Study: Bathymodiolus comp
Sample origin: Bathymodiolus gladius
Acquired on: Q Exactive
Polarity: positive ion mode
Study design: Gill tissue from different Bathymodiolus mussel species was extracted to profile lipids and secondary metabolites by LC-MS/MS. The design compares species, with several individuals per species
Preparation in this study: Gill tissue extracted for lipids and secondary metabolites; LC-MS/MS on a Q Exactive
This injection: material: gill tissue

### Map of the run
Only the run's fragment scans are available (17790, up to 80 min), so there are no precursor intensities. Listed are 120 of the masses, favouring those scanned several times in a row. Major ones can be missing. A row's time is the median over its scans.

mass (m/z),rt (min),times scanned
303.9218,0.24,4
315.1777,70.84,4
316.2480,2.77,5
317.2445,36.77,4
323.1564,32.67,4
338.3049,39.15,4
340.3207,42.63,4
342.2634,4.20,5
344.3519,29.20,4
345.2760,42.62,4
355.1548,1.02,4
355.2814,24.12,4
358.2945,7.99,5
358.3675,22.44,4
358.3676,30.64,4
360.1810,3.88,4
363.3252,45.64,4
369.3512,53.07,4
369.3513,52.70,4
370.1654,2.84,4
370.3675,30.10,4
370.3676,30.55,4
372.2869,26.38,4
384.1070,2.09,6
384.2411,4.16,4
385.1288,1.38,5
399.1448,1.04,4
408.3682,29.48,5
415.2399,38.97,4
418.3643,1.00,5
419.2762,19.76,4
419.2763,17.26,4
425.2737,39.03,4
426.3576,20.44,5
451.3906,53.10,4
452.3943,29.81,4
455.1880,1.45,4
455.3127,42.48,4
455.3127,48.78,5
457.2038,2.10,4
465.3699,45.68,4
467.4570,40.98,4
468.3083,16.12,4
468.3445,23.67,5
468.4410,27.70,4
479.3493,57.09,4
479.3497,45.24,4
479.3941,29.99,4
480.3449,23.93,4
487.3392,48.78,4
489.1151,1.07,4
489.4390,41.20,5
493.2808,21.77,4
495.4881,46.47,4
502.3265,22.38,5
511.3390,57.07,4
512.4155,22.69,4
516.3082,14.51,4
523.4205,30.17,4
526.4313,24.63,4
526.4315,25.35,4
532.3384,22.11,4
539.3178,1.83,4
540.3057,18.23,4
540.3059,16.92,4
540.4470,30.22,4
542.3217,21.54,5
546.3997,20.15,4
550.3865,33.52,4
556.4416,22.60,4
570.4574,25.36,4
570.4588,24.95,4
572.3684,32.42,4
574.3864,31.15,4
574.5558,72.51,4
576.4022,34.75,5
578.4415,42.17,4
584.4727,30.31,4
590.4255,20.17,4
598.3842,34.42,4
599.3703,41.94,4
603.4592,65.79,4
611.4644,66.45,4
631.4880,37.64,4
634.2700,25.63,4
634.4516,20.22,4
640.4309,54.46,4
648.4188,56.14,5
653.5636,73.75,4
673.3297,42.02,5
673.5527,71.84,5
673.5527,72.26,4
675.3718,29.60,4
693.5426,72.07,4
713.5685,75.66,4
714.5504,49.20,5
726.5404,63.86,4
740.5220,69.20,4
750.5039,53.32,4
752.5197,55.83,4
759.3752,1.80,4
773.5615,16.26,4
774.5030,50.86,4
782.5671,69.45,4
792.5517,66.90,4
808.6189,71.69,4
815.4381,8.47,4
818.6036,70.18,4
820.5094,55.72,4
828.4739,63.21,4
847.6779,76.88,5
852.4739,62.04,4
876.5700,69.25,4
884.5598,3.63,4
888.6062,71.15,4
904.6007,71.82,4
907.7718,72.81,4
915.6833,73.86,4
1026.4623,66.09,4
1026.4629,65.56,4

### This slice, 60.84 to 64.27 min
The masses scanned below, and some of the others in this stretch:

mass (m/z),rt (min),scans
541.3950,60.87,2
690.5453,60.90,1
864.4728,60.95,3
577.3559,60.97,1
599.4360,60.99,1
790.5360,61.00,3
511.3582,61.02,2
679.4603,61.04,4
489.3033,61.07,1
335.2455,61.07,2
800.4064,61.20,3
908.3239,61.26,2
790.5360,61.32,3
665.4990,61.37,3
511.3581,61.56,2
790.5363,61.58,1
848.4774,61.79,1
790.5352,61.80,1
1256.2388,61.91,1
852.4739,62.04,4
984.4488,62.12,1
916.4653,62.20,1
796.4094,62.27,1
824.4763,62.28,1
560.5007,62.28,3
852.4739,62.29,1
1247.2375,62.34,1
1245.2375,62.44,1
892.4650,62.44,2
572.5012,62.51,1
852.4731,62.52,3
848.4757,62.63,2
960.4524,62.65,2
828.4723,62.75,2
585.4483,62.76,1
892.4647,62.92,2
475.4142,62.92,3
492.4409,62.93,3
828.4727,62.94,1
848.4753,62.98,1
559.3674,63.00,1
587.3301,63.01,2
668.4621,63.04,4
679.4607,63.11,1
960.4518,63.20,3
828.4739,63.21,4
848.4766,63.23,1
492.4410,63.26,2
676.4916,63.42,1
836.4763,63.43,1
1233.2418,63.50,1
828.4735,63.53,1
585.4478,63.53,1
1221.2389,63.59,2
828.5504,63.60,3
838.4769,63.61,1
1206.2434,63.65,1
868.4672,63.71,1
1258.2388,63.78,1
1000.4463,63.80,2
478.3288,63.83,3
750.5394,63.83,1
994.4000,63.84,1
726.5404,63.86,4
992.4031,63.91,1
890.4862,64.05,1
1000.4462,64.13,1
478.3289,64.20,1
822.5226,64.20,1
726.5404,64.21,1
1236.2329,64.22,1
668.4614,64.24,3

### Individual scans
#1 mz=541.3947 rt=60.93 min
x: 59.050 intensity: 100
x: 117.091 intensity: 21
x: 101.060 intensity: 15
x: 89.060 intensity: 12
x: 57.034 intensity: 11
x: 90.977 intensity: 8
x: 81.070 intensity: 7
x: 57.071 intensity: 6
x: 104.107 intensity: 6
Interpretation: Likely PPG (9), CC(O)COC(C)COC(C)COC(C)COC(C)COC(C)COC(C)COC(C)COC(C)CO (C27H56O10, [M+H]+). Class: Organooxygen compounds.
Candidates for C27H56O10 [M+H]+, with the chance of each: PPG (9), CC(O)COC(C)COC(C)COC(C)COC(C)COC(C)COC(C)COC(C)COC(C)CO, p=71%; none of these, p=29%
Annotated peaks: m/z 57.034 C3H5O+; m/z 57.071 C4H9+; m/z 59.050 C3H7O+; m/z 81.070 C6H9+; m/z 89.060 C4H9O2+ from *COC(C)CO; m/z 101.060 C5H9O2+; m/z 117.091 C6H13O2+

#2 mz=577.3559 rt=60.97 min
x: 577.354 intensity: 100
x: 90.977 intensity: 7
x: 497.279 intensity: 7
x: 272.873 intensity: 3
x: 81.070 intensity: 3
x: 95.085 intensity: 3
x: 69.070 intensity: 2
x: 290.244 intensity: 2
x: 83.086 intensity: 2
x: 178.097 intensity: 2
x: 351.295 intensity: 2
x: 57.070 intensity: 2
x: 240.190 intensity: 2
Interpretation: Best ion formula, uncertain: C33H53O6S+. A better scan would help confirm this.

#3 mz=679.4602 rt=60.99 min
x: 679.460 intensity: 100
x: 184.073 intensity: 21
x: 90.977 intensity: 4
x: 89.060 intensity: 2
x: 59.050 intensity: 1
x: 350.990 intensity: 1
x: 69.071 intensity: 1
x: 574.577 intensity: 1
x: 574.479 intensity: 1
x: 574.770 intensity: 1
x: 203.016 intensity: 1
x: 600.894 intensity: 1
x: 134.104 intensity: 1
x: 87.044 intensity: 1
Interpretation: Low-mass fragments fit 89.060 C4H9O2+, 59.050 C3H7O+.

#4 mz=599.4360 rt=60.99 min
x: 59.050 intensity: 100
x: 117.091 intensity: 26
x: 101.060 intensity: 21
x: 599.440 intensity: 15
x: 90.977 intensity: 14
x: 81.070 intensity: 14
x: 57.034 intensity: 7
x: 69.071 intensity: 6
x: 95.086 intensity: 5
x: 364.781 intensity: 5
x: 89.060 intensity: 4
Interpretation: [M+H]+ of C30H62O11; a weak lead is CC(O)COC(C)COC(C)COC(C)COC(C)COCC(C)OCC(C)OCC(C)OCC(C)OCC(C)O or something close to it. Class: Organooxygen compounds.
Annotated peaks: m/z 57.034 C3H5O+; m/z 59.050 C3H7O+; m/z 69.071 C5H9+; m/z 81.070 C6H9+; m/z 89.060 C4H9O2+; m/z 95.086 C7H11+; m/z 101.060 C5H9O2+; m/z 117.091 C6H13O2+; m/z 599.440 C30H63O11+ (precursor)

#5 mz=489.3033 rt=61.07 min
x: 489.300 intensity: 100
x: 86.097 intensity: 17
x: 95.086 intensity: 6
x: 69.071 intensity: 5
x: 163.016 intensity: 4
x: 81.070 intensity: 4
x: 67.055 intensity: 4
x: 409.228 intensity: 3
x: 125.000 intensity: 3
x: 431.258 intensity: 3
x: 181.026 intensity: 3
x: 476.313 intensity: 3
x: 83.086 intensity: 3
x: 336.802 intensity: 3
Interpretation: Low-mass fragments fit 95.086 C7H11+, 86.097 C5H12N+, 83.086 C6H11+, 81.070 C6H9+, 69.071 C5H9+, 67.055 C5H7+.

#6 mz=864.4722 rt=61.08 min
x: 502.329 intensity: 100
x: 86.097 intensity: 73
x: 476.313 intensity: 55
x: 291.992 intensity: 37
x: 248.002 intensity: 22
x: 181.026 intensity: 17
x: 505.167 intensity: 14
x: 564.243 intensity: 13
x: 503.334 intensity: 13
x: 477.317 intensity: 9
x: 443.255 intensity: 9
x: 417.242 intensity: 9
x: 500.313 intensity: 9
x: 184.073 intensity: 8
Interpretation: Low-mass fragments fit 86.097 C5H12N+.

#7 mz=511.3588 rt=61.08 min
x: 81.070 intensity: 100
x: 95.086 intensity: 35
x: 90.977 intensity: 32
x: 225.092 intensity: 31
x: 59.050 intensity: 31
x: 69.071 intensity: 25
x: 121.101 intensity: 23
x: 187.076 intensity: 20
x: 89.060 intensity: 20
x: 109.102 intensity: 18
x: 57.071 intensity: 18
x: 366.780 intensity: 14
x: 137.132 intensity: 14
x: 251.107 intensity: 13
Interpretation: Low-mass fragments fit 121.101 C9H13+, 109.102 C8H13+, 95.086 C7H11+, 89.060 C4H9O2+, 81.070 C6H9+, 69.071 C5H9+. Commonly read as 89.060 (polyethylene glycol unit), though other structures fit.

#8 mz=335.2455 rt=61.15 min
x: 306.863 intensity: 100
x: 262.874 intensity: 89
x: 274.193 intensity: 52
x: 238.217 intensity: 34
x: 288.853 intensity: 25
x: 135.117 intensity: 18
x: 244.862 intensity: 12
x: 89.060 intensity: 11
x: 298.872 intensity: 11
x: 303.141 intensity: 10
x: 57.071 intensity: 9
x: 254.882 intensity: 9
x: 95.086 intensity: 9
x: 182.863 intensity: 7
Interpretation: Low-mass fragments fit 135.117 C10H15+, 95.086 C7H11+, 89.060 C4H9O2+.

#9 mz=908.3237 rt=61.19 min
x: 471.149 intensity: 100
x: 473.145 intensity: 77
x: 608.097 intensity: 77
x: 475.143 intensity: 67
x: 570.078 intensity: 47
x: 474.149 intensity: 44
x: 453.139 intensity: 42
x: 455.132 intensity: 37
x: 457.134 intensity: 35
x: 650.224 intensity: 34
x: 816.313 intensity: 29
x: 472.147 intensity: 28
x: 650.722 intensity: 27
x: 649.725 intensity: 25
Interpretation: No annotation.

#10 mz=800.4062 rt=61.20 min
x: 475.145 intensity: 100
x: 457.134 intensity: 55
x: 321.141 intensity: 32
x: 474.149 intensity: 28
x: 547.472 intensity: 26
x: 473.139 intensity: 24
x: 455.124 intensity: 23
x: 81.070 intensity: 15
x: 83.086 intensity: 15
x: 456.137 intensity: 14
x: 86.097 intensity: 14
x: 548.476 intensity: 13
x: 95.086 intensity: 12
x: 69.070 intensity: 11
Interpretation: Low-mass fragments fit 95.086 C7H11+, 86.097 C5H12N+, 83.086 C6H11+, 81.070 C6H9+, 69.070 C5H9+.

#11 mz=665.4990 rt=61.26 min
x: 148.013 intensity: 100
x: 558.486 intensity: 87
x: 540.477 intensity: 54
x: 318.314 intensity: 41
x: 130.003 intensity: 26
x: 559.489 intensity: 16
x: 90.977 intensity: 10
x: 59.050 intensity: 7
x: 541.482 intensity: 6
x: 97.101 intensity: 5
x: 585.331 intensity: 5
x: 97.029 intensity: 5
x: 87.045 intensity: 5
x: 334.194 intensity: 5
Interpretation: C36H71N2NaO5P+; most likely C36H71N2O5P as [M+Na]+. No structure assigned. Another ion of the same compound would help confirm this.
Annotated peaks: m/z 59.050 C3H7O+; m/z 87.045 C4H7O2+; m/z 97.029 C5H5O2+; m/z 97.101 C7H13+; m/z 148.013 C2H8NNaO3P+; m/z 318.314 C20H41NNa+; m/z 540.477 C34H63NNaO2+

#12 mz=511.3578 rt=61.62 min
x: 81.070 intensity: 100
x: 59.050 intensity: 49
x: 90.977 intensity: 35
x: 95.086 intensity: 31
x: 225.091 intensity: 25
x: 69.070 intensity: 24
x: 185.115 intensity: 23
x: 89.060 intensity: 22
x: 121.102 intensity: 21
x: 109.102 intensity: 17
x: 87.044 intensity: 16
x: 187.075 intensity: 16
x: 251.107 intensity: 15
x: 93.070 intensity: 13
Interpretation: Low-mass fragments fit 121.102 C9H13+, 109.102 C8H13+, 95.086 C7H11+, 93.070 C7H9+, 89.060 C4H9O2+, 87.044 C4H7O2+, 81.070 C6H9+, 69.070 C5H9+. Commonly read as 89.060 (polyethylene glycol unit), though other structures fit.

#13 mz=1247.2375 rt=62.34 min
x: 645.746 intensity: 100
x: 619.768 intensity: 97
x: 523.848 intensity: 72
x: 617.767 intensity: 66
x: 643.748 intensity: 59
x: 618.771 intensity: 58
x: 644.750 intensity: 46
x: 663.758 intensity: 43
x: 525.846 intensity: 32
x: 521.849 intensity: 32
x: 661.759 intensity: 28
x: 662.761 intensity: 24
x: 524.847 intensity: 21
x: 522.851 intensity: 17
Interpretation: Unknown.

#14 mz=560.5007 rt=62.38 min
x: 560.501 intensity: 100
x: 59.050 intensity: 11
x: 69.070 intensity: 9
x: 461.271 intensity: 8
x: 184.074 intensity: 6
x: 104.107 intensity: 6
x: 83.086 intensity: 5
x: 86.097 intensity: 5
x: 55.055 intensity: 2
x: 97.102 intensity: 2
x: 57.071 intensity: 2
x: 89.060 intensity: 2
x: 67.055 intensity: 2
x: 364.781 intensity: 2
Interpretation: Low-mass fragments fit 104.107 C5H14NO+, 97.102 C7H13+, 89.060 C4H9O2+, 86.097 C5H12N+, 83.086 C6H11+, 69.070 C5H9+, 67.055 C5H7+, 59.050 C3H7O+, 55.055 C4H7+. Commonly read as 104.107 (choline), 89.060 (polyethylene glycol unit), though other structures fit.

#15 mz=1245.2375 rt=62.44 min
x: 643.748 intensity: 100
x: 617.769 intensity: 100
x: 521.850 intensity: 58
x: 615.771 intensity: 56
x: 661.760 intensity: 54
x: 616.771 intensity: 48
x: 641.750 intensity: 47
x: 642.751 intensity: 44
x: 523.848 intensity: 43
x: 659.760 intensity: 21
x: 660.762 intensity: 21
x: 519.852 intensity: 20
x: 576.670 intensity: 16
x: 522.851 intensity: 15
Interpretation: Not annotated.

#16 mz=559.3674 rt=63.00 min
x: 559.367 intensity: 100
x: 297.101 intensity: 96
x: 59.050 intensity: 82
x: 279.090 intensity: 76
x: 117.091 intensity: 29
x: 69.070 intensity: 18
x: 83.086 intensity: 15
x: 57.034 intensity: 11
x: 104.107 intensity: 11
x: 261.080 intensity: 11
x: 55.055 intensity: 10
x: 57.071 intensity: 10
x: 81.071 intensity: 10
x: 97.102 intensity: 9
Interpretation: Low-mass fragments fit 117.091 C6H13O2+, 104.107 C5H14NO+, 97.102 C7H13+, 83.086 C6H11+, 81.071 C6H9+, 69.070 C5H9+, 57.034 C3H5O+, 55.055 C4H7+.

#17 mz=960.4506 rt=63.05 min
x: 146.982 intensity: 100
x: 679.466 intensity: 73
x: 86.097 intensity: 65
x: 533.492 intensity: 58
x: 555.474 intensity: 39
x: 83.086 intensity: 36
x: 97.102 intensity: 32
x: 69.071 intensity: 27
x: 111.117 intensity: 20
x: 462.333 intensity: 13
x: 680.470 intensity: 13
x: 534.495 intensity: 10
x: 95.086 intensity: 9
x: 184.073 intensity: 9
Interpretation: Low-mass fragments fit 111.117 C8H15+, 97.102 C7H13+, 95.086 C7H11+, 86.097 C5H12N+, 83.086 C6H11+, 69.071 C5H9+.

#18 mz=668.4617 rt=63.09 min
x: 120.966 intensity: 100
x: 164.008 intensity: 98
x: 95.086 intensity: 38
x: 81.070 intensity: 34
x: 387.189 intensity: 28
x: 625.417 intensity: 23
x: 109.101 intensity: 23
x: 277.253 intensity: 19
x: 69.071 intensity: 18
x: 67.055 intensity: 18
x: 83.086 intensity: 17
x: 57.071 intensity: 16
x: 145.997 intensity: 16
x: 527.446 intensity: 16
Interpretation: The ion is C35H68NNaO7P+. Class: Glycerophospholipids.
Annotated peaks: m/z 57.071 C4H9+; m/z 67.055 C5H7+; m/z 69.071 C5H9+; m/z 81.070 C6H9+; m/z 83.086 C6H11+; m/z 95.086 C7H11+; m/z 109.101 C8H13+; m/z 145.997 C2H6NNaO3P+; m/z 164.008 C2H8NNaO4P+; m/z 277.253 C19H33O+; m/z 527.446 C33H60NaO3+

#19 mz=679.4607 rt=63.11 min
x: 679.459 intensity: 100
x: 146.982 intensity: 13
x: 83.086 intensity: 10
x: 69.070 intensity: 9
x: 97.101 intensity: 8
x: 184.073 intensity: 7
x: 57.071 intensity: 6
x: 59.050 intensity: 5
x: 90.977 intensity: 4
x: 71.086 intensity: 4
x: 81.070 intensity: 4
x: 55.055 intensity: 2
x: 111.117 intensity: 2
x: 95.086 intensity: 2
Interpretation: Low-mass fragments fit 111.117 C8H15+, 97.101 C7H13+, 95.086 C7H11+, 83.086 C6H11+, 81.070 C6H9+, 71.086 C5H11+, 69.070 C5H9+, 59.050 C3H7O+.

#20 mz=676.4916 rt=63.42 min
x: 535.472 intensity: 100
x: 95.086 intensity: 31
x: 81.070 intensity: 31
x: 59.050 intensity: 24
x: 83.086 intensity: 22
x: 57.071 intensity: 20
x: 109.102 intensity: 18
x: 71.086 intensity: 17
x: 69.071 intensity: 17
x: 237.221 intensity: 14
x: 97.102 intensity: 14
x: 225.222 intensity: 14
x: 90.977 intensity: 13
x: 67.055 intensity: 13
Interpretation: The ion is C36H71NO8P+. Class: Glycerophospholipids.
Annotated peaks: m/z 57.071 C4H9+; m/z 59.050 C3H7O+; m/z 67.055 C5H7+; m/z 69.071 C5H9+; m/z 71.086 C5H11+; m/z 81.070 C6H9+; m/z 83.086 C6H11+; m/z 95.086 C7H11+; m/z 97.102 C7H13+; m/z 109.102 C8H13+; m/z 225.222 C15H29O+; m/z 237.221 C16H29O+; m/z 535.472 C34H63O4+

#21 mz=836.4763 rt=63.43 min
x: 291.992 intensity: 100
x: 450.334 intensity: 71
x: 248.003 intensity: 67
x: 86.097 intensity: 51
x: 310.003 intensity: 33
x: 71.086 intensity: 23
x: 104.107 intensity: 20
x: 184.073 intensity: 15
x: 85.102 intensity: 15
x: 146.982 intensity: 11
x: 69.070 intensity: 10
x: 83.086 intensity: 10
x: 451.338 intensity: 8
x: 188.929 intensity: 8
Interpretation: Low-mass fragments fit 104.107 C5H14NO+, 86.097 C5H12N+, 85.102 C6H13+, 83.086 C6H11+, 71.086 C5H11+, 69.070 C5H9+. Commonly read as 104.107 (choline), though other structures fit.

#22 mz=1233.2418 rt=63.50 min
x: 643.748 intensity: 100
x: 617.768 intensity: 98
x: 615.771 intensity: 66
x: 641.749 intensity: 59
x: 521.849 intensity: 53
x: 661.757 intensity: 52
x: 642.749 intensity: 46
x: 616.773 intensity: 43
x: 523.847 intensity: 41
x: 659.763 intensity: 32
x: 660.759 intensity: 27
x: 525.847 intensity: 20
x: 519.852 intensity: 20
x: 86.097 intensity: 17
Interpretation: Low-mass fragments fit 86.097 C5H12N+.

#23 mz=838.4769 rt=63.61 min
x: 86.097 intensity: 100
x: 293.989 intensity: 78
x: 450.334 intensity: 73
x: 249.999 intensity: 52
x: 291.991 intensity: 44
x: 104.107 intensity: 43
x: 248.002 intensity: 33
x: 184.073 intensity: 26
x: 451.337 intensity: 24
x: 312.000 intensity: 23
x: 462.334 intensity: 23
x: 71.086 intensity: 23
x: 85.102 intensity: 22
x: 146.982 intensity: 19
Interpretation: Low-mass fragments fit 104.107 C5H14NO+, 86.097 C5H12N+, 85.102 C6H13+. Commonly read as 104.107 (choline), though other structures fit.

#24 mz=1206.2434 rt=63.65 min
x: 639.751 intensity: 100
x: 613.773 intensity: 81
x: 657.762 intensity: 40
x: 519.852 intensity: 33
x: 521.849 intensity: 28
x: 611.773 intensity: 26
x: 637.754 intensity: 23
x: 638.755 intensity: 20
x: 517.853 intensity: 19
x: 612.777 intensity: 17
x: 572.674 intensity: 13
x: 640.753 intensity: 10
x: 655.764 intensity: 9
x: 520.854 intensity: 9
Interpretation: Not annotated.

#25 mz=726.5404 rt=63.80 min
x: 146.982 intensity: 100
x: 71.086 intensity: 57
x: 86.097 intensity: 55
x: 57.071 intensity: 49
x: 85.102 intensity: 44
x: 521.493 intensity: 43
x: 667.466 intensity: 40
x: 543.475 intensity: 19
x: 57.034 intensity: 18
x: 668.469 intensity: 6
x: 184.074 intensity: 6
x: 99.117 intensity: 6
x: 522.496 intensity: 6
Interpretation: C39H78NNaO7P+; most likely C39H78NO7P as [M+Na]+. No structure assigned. Class: Glycerophospholipids.
Annotated peaks: m/z 57.034 C3H5O+; m/z 57.071 C4H9+; m/z 71.086 C5H11+; m/z 85.102 C6H13+; m/z 86.097 C5H12N+; m/z 99.117 C7H15+; m/z 146.982 C2H5NaO4P+; m/z 543.475 C34H64NaO3+

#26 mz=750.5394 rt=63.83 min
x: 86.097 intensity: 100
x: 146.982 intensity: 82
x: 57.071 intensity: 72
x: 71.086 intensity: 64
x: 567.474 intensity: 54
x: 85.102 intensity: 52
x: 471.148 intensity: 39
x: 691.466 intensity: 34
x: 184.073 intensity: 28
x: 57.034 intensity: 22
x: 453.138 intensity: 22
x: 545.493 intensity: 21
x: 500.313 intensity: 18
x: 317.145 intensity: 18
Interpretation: Best ion formula, uncertain: C41H78NNaO7P+.
Annotated peaks: m/z 57.034 C3H5O+; m/z 57.071 C4H9+; m/z 71.086 C5H11+; m/z 85.102 C6H13+; m/z 86.097 C5H12N+; m/z 146.982 C2H5NaO4P+; m/z 500.313 C24H48NNaO6P+

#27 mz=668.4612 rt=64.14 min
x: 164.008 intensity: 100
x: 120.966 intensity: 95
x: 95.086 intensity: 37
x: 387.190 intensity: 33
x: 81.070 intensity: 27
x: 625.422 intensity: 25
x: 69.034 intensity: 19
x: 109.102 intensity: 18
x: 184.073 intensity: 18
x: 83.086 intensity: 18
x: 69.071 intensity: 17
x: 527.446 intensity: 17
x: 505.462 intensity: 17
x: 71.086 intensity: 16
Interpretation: The ion is C35H68NNaO7P+. Class: Glycerophospholipids.
Annotated peaks: m/z 69.034 C4H5O+; m/z 69.071 C5H9+; m/z 71.086 C5H11+; m/z 81.070 C6H9+; m/z 83.086 C6H11+; m/z 95.086 C7H11+; m/z 109.102 C8H13+; m/z 164.008 C2H8NNaO4P+; m/z 527.446 C33H60NaO3+; m/z 625.422 C33H63NaO7P+ (C2H5N lost)

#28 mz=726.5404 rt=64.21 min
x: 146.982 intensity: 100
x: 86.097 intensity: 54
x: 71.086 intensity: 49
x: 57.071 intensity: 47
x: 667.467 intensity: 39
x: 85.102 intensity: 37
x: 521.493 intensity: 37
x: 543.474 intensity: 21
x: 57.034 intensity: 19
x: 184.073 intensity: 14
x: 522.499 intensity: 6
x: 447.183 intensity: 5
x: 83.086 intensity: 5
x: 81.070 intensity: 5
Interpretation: C39H78NNaO7P+; most likely C39H78NO7P as [M+Na]+. No structure assigned. Class: Glycerophospholipids.
Annotated peaks: m/z 57.034 C3H5O+; m/z 57.071 C4H9+; m/z 71.086 C5H11+; m/z 81.070 C6H9+; m/z 83.086 C6H11+; m/z 85.102 C6H13+; m/z 86.097 C5H12N+; m/z 146.982 C2H5NaO4P+; m/z 667.467 C36H69NaO7P+ (C3H9N lost)

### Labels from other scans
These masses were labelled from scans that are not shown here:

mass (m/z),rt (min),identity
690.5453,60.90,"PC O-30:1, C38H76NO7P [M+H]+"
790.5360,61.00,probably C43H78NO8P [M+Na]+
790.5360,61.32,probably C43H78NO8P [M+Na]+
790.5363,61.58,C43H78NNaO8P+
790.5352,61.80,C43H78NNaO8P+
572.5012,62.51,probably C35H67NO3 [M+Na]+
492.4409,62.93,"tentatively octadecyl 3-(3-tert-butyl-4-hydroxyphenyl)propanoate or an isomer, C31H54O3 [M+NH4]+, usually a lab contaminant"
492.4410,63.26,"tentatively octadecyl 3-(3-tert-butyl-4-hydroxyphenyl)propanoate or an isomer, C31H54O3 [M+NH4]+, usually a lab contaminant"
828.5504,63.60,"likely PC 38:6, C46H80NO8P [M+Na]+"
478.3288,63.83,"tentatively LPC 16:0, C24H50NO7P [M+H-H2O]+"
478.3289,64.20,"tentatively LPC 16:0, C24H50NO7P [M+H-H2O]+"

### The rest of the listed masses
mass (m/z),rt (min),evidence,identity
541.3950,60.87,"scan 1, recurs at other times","likely PPG (9), C27H56O10 [M+H]+, usually a lab contaminant (perhaps background, or a peak's tail)"
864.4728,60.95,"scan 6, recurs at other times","not assigned (perhaps background, or a peak's tail)"
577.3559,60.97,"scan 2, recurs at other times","tentatively C33H53O6S+ (perhaps background, or a peak's tail)"
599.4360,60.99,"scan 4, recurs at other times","tentatively CC(O)COC(C)COC(C)COC(C)COC(C)COCC(C)OCC(C)OCC(C)OCC(C)OCC(C)O or an isomer, C30H62O11 [M+H]+, usually a lab contaminant (perhaps background, or a peak's tail)"
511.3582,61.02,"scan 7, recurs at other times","not assigned (perhaps background, or a peak's tail)"
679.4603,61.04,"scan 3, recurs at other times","not assigned (perhaps background, or a peak's tail)"
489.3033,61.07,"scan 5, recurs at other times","not assigned (perhaps background, or a peak's tail)"
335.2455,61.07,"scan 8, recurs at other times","not assigned (perhaps background, or a peak's tail)"
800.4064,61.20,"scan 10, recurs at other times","not assigned (perhaps background, or a peak's tail)"
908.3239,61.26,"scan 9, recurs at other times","not assigned (perhaps background, or a peak's tail)"
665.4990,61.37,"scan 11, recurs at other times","probably C36H71N2O5P [M+Na]+ (perhaps background, or a peak's tail)"
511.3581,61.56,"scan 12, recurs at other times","not assigned (perhaps background, or a peak's tail)"
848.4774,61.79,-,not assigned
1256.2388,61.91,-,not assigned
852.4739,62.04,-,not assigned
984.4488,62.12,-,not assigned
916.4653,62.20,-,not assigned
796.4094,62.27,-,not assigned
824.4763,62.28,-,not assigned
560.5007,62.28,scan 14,not assigned
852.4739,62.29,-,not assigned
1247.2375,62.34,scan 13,not assigned
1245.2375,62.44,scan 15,not assigned
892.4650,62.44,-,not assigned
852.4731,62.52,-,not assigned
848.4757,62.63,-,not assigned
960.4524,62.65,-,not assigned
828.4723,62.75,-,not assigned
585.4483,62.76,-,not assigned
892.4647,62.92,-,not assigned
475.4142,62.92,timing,"probably [M+H]+ of the molecule that gives 492.4409 (C31H54O3), usually a lab contaminant"
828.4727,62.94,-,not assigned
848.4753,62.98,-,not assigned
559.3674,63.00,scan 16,not assigned
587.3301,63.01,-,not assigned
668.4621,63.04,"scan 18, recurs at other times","C35H68NNaO7P+ (perhaps background, or a peak's tail)"
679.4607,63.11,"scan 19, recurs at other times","not assigned (perhaps background, or a peak's tail)"
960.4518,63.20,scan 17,not assigned
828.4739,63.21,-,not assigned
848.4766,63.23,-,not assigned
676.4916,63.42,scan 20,C36H71NO8P+
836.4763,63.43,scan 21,not assigned
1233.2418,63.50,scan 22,not assigned
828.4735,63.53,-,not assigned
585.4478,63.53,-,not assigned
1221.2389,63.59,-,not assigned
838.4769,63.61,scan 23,not assigned
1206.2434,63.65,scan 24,not assigned
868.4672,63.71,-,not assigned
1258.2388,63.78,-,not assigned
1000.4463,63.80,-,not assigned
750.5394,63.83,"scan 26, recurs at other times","tentatively C41H78NNaO7P+ (perhaps background, or a peak's tail)"
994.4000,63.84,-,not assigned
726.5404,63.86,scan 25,probably C39H78NO7P [M+Na]+
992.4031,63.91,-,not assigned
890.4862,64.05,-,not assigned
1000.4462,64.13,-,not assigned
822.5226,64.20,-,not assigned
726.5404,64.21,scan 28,probably C39H78NO7P [M+Na]+
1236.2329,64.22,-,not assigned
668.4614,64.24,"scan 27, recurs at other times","C35H68NNaO7P+ (perhaps background, or a peak's tail)"

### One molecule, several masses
- At 62.93 min, 2 masses probably come from one molecule, tentatively octadecyl 3-(3-tert-butyl-4-hydroxyphenyl)propanoate or an isomer (C31H54O3), usually a lab contaminant: 492.4409 [M+NH4]+ and 475.4142 [M+H]+.